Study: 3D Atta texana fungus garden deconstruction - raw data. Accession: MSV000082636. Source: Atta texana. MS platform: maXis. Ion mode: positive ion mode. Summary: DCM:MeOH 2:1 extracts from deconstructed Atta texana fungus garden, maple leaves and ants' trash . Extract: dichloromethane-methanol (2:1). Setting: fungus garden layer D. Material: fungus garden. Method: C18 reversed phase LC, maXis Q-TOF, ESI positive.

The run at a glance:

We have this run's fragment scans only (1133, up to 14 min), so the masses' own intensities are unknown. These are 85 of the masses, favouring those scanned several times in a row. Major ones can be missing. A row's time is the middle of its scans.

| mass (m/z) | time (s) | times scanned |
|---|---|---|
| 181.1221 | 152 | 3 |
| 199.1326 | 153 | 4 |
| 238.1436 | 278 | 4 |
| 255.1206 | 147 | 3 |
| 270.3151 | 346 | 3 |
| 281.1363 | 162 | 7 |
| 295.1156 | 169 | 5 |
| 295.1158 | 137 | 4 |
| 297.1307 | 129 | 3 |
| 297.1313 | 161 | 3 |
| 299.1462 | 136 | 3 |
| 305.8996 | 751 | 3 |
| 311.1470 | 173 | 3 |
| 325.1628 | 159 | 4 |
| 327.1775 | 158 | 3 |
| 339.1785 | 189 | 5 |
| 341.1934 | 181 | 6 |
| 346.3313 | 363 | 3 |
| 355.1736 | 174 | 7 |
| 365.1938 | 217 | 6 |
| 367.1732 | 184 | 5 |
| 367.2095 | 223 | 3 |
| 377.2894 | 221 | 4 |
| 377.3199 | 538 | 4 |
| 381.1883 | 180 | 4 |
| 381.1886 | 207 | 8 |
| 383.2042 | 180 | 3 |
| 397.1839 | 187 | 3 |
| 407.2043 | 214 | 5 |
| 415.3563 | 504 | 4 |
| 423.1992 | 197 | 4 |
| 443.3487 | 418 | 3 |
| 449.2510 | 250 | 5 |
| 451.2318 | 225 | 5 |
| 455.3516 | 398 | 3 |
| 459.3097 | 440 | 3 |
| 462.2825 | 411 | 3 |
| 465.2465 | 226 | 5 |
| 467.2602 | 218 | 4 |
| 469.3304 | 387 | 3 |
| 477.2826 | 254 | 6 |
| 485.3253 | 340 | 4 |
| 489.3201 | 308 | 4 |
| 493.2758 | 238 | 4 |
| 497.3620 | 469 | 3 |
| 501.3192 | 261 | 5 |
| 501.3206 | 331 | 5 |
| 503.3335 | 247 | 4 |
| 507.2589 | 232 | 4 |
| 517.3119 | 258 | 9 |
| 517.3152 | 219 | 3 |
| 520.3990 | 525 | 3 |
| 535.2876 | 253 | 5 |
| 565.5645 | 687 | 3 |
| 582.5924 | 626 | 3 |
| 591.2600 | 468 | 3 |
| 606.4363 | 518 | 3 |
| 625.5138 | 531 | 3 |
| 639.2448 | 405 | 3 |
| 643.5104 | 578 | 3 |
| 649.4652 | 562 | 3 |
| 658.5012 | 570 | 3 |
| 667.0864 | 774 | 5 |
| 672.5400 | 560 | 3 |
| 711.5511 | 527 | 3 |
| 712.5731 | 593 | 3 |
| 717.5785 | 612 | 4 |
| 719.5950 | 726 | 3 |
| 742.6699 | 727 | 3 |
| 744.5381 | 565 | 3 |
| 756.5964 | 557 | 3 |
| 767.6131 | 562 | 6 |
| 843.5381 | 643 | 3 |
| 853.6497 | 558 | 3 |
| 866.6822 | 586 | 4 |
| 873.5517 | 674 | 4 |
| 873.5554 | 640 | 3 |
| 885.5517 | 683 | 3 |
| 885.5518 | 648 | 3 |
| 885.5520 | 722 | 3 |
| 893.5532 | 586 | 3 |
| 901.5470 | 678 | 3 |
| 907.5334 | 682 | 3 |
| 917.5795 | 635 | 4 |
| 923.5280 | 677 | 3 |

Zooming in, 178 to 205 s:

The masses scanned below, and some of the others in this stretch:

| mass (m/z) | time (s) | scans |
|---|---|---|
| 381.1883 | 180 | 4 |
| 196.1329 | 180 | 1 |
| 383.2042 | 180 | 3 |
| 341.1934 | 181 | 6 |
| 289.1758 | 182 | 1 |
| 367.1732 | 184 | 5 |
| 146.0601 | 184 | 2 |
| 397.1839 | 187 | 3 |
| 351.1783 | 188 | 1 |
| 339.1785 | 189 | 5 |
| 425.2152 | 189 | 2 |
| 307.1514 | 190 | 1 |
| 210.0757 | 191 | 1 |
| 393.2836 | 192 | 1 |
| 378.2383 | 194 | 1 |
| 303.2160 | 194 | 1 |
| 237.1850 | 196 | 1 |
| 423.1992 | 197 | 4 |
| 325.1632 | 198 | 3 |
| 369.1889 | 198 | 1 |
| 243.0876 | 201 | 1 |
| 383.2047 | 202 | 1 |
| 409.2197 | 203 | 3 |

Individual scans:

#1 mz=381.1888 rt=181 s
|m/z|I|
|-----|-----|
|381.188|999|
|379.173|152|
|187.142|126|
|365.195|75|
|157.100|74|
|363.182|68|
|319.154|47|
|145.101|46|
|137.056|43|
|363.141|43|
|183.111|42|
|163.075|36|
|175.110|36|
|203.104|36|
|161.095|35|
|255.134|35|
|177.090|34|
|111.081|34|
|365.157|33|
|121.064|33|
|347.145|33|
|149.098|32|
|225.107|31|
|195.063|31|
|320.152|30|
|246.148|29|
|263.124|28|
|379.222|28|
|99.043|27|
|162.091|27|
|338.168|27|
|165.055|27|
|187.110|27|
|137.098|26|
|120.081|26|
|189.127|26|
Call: C17H21N10O+ fits the precursor's mass; [M+H]+ of C17H20N10O. Structure not assigned.
Assigned peaks: 381.188 precursor | 365.157 C16H17N10O+ | 263.124 C9H13N9O+• | 255.134 C13H15N6+ | 246.148 C13H18N4O+• | 203.104 C9H11N6+ | 187.110 C11H13N3+• | 183.111 C7H13N5O+• | 177.090 C9H11N3O+• | 175.110 C10H13N3+• | 163.075 C8H9N3O+• | 162.091 C10H12NO+ | 121.064 C8H9O+ | 120.081 C8H10N+ | 111.081 C7H11O+

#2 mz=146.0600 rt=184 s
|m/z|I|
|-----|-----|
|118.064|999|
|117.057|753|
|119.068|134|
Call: The ion is C9H8NO+. (p = 1.00).
Assigned peaks: 118.064 C8H8N+ | 117.057 C8H7N+•

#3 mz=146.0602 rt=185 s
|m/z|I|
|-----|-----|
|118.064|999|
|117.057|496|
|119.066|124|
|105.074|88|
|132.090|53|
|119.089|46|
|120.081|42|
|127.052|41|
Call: The ion is C9H8NO+. This scan alone may not settle the call. (p = 0.98).
Assigned peaks: 118.064 C8H8N+ | 117.057 C8H7N+•

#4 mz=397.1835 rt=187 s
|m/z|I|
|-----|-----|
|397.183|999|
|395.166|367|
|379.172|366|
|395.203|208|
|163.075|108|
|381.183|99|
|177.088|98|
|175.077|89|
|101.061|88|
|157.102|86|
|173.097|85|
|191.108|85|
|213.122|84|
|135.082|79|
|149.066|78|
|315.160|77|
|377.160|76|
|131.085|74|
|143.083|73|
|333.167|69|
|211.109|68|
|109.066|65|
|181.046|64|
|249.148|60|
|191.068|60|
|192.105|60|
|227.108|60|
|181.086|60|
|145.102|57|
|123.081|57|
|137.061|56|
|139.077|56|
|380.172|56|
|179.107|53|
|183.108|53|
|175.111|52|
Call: Best ion formula, uncertain: C18H30NaO8+. This scan alone may not settle the call.

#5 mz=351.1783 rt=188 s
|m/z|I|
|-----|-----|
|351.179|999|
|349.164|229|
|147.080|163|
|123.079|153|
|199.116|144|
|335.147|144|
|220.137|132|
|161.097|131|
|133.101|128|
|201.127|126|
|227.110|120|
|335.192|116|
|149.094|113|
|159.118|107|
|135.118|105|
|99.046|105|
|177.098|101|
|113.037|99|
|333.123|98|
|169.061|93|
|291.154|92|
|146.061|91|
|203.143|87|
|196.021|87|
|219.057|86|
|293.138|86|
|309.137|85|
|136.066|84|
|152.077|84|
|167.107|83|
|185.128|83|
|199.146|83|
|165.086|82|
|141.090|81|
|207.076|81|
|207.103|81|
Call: Best ion formula, uncertain: C17H28NaO6+. This scan alone may not settle the call.

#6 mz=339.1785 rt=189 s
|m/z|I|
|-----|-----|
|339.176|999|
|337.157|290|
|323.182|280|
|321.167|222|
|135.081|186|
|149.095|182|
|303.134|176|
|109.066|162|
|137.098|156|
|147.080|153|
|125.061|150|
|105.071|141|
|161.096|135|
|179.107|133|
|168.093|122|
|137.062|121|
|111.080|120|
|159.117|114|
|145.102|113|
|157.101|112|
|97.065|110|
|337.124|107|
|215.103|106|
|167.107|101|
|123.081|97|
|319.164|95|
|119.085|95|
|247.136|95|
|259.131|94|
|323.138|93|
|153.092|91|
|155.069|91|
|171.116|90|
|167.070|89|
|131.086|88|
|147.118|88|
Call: Best ion formula, uncertain: C16H28NaO6+. This scan alone may not settle the call. (p = 0.74).
Assigned peaks: 339.176 precursor | 321.167 C16H26NaO5+ | 179.107 C11H15O2+ | 171.116 C13H15+ | 168.093 C13H12+• | 167.107 C10H15O2+ | 167.070 C9H11O3+ | 161.096 C11H13O+ | 159.117 C12H15+ | 157.101 C12H13+ | 155.069 C8H11O3+ | 153.092 C9H13O2+ | 149.095 C10H13O+ | 147.080 C10H11O+ | 135.081 C9H11O+ | 131.086 C10H11+ | 123.081 C8H11O+ | 119.085 C9H11+ | 111.080 C7H11O+ | 109.066 C7H9O+ | 97.065 C6H9O+

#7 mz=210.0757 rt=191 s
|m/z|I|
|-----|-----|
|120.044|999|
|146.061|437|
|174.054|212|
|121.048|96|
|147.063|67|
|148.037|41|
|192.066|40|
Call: Ion C10H12NO4+, likely [M+H]+ of C10H11NO4; structure open. This scan alone may not settle the call. (p = 0.78).
Assigned peaks: 192.066 C10H10NO3+ | 174.054 C10H8NO2+ | 120.044 C7H6NO+
Chance of each structure for C10H11NO4 [M+H]+: 2-[[(2S)-2-Hydroxy-1-oxopropyl]amino]benzoic acid, CC(O)C(=O)Nc1ccccc1C(=O)O 27% | not listed 73%

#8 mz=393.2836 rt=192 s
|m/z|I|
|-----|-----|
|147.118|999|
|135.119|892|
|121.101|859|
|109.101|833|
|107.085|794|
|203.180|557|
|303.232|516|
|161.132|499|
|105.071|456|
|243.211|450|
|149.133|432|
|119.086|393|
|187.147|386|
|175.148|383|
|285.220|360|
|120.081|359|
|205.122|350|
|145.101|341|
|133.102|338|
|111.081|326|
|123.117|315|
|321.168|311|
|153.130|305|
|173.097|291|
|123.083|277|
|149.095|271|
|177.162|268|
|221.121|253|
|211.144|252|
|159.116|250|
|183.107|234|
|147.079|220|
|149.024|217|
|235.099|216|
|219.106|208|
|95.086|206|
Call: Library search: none. Formula: undetermined. Low-mass fragments fit 161.132 C12H17+, 159.116 C12H15+, 149.133 C11H17+, 145.101 C11H13+, 123.117 C9H15+, 120.081 C8H10N+, 119.086 C9H11+, 111.081 C7H11O+, 109.101 C8H13+, 107.085 C8H11+, 95.086 C7H11+.

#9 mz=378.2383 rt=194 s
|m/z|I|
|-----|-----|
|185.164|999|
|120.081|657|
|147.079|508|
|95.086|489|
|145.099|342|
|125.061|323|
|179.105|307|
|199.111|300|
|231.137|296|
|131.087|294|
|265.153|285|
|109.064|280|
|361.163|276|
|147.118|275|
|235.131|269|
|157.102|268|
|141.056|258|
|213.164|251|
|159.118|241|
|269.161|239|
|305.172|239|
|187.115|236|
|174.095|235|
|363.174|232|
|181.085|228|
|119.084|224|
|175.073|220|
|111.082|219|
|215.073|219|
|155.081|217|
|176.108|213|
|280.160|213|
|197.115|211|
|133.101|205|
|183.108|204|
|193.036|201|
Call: Ion C20H32N3O4+, likely [M+H]+ of C20H31N3O4; structure open. This scan alone may not settle the call. (p = 0.91).
Assigned peaks: 305.172 C16H23N3O3+• | 269.161 C14H23NO4+• | 265.153 C14H21N2O3+ | 235.131 C12H17N3O2+• | 231.137 C15H19O2+ | 213.164 C16H21+ | 199.111 C14H15O+ | 197.115 C9H15N3O2+• | 193.036 C9H7NO4+• | 185.164 C10H21N2O+ | 181.085 C10H13O3+ | 179.105 C9H13N3O+• | 176.108 C11H14NO+ | 175.073 C9H9N3O+• | 157.102 C12H13+ | 155.081 C7H11N2O2+ | 147.079 C8H9N3+• | 141.056 C10H7N+• | 133.101 C10H13+ | 120.081 C8H10N+ | 109.064 C5H7N3+• | 95.086 C7H11+
Chance of each structure for C20H31N3O4 [M+H]+: Val-Ile-Phe, CCC(C)C(NC(=O)C(N)C(C)C)C(=O)NC(Cc1ccccc1)C(=O)O 6% | Val-Leu-Phe, CC(C)CC(NC(=O)C(N)C(C)C)C(=O)NC(Cc1ccccc1)C(=O)O 5% | Leu-Val-Phe, CC(C)CC(N)C(=O)NC(C(=O)NC(Cc1ccccc1)C(=O)O)C(C)C 4% | Ile-Val-Phe, CCC(C)C(N)C(=O)NC(C(=O)NC(Cc1ccccc1)C(=O)O)C(C)C 3% | not listed 82%

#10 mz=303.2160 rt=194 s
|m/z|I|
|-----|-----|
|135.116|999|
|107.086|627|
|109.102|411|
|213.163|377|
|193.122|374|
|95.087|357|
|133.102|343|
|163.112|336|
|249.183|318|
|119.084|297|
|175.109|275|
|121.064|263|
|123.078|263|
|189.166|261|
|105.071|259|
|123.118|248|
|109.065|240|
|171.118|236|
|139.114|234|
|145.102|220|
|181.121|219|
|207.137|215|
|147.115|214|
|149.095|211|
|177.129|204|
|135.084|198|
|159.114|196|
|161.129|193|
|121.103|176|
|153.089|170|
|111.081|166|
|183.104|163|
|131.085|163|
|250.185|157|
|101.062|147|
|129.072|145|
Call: The ion is C16H31O5+. This scan alone may not settle the call.

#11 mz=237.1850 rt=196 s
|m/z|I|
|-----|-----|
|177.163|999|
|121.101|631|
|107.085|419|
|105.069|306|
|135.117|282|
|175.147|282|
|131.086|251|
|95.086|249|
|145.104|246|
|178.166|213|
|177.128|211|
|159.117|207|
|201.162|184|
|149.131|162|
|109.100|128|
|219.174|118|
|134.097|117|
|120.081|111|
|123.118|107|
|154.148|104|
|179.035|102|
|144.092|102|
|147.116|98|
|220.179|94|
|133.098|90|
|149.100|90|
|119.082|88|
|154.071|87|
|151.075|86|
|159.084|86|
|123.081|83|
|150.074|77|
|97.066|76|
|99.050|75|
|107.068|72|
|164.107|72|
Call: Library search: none. Tentative formulas, best first: C15H25O2+ 0.92. If C15H25O2+: fragments: 219.174 C15H23O+, 177.163 C13H21+, 177.128 C12H17O+, 159.117 C12H15+, 151.075 C9H11O2+, 149.131 C11H17+, 147.116 C11H15+, 135.117 C10H15+, 123.081 C8H11O+, 109.100 C8H13+, 107.085 C8H11+, 105.069 C8H9+, 97.066 C6H9O+, 95.086 C7H11+. Mass differences fit H2O to 219.174.

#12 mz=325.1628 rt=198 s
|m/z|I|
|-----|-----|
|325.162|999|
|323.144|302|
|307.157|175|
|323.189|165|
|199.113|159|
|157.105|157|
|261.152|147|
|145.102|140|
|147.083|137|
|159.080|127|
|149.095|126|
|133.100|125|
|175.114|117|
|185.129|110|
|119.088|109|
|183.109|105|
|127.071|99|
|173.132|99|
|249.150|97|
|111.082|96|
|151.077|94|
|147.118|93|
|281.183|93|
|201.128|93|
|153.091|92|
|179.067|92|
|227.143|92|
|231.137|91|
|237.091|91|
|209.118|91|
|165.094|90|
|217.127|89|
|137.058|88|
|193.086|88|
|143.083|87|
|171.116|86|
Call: The ion is C17H25O6+. This scan alone may not settle the call.

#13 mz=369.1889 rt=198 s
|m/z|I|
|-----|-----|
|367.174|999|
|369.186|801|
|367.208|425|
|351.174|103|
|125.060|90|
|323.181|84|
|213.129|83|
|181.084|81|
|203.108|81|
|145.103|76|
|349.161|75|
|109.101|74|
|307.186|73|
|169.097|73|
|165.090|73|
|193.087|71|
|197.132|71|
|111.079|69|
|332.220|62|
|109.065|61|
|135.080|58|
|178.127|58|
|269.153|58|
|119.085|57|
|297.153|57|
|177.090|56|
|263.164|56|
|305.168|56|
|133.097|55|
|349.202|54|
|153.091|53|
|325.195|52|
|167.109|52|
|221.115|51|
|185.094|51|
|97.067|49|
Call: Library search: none. Formula: undetermined. Low-mass fragments fit 169.097 C8H13N2O2+, 135.080 C9H11O+, 133.097 C5H13N2O2+, 125.060 C7H9O2+, 119.085 C9H11+, 109.101 C8H13+, 109.065 C7H9O+.

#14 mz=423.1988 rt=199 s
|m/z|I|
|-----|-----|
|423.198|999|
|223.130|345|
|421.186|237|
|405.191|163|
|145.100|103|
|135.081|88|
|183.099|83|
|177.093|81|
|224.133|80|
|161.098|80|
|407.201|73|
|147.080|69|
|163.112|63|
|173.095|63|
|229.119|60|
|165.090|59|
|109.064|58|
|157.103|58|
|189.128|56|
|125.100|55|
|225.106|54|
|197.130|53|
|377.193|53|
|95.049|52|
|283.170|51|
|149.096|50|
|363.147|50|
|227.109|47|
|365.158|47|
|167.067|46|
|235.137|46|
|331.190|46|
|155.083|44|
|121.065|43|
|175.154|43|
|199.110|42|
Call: Best ion formula, uncertain: C20H32NaO8+. This scan alone may not settle the call.

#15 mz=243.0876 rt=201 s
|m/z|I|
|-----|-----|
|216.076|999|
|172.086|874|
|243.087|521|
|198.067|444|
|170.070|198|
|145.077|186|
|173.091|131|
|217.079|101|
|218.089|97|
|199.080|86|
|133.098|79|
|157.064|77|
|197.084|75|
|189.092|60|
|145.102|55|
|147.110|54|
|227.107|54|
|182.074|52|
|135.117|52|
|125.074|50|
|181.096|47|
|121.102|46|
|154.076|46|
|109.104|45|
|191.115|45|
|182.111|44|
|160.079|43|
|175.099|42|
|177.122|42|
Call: Likely lumichrome, Cc1cc2nc3[nH]c(=O)[nH]c(=O)c3nc2cc1C (C12H10N4O2, [M+H]+). (p = 0.83). Class: Pteridines and derivatives.
Assigned peaks: 243.087 precursor | 216.076 C11H10N3O2+ | 198.067 C11H8N3O+ | 172.086 C10H10N3+ | 170.070 C10H8N3+ | 145.077 C9H9N2+
Chance of each structure for C12H10N4O2 [M+H]+: lumichrome, Cc1cc2nc3[nH]c(=O)[nH]c(=O)c3nc2cc1C 83% | not listed 17%

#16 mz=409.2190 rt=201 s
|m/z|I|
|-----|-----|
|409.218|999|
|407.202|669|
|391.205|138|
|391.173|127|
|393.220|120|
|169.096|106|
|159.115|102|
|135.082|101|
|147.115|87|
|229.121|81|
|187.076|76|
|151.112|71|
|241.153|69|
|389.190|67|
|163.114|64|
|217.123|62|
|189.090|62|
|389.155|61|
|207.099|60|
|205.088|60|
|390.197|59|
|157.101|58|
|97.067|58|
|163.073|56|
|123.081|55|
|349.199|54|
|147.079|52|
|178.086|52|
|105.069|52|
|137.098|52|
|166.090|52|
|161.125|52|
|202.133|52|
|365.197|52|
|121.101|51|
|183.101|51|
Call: Best ion formula, uncertain: C20H34NaO7+.

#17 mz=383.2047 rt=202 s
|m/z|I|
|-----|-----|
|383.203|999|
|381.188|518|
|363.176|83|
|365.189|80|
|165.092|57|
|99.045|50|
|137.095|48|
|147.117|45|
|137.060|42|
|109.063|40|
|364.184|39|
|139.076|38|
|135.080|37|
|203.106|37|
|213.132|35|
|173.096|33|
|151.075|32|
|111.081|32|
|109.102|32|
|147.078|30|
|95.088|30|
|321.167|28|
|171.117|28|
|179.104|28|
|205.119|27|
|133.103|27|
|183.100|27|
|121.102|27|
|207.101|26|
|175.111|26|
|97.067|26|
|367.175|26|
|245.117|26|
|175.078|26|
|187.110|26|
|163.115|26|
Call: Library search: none. Formula: undetermined. Low-mass fragments fit 171.117 C13H15+, 147.117 C11H15+, 139.076 C8H11O2+, 109.102 C8H13+, 99.045 C5H7O2+.

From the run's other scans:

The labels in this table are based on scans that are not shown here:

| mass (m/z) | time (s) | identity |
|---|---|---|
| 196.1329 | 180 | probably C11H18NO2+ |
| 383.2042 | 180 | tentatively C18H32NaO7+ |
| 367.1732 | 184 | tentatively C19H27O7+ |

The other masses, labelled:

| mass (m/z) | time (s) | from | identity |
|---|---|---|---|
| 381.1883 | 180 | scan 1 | probably C17H20N10O [M+H]+ |
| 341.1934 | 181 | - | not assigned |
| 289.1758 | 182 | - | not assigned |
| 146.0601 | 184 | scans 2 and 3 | C9H8NO+ |
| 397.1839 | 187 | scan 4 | tentatively C18H30NaO8+ |
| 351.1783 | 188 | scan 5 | tentatively C17H28NaO6+ |
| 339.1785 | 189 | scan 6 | tentatively C16H28NaO6+ |
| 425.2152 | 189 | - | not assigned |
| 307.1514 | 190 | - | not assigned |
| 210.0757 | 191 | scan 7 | probably C10H11NO4 [M+H]+ |
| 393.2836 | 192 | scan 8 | not assigned |
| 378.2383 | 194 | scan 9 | probably C20H31N3O4 [M+H]+ |
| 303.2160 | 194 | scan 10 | probably C16H31O5+ |
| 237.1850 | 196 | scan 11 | not assigned |
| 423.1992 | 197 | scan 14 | tentatively C20H32NaO8+ |
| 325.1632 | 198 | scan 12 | probably C17H25O6+ |
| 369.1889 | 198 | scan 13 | not assigned |
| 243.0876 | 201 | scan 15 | likely lumichrome, C12H10N4O2 [M+H]+ |
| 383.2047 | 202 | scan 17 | not assigned |
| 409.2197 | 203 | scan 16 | tentatively C20H34NaO7+ |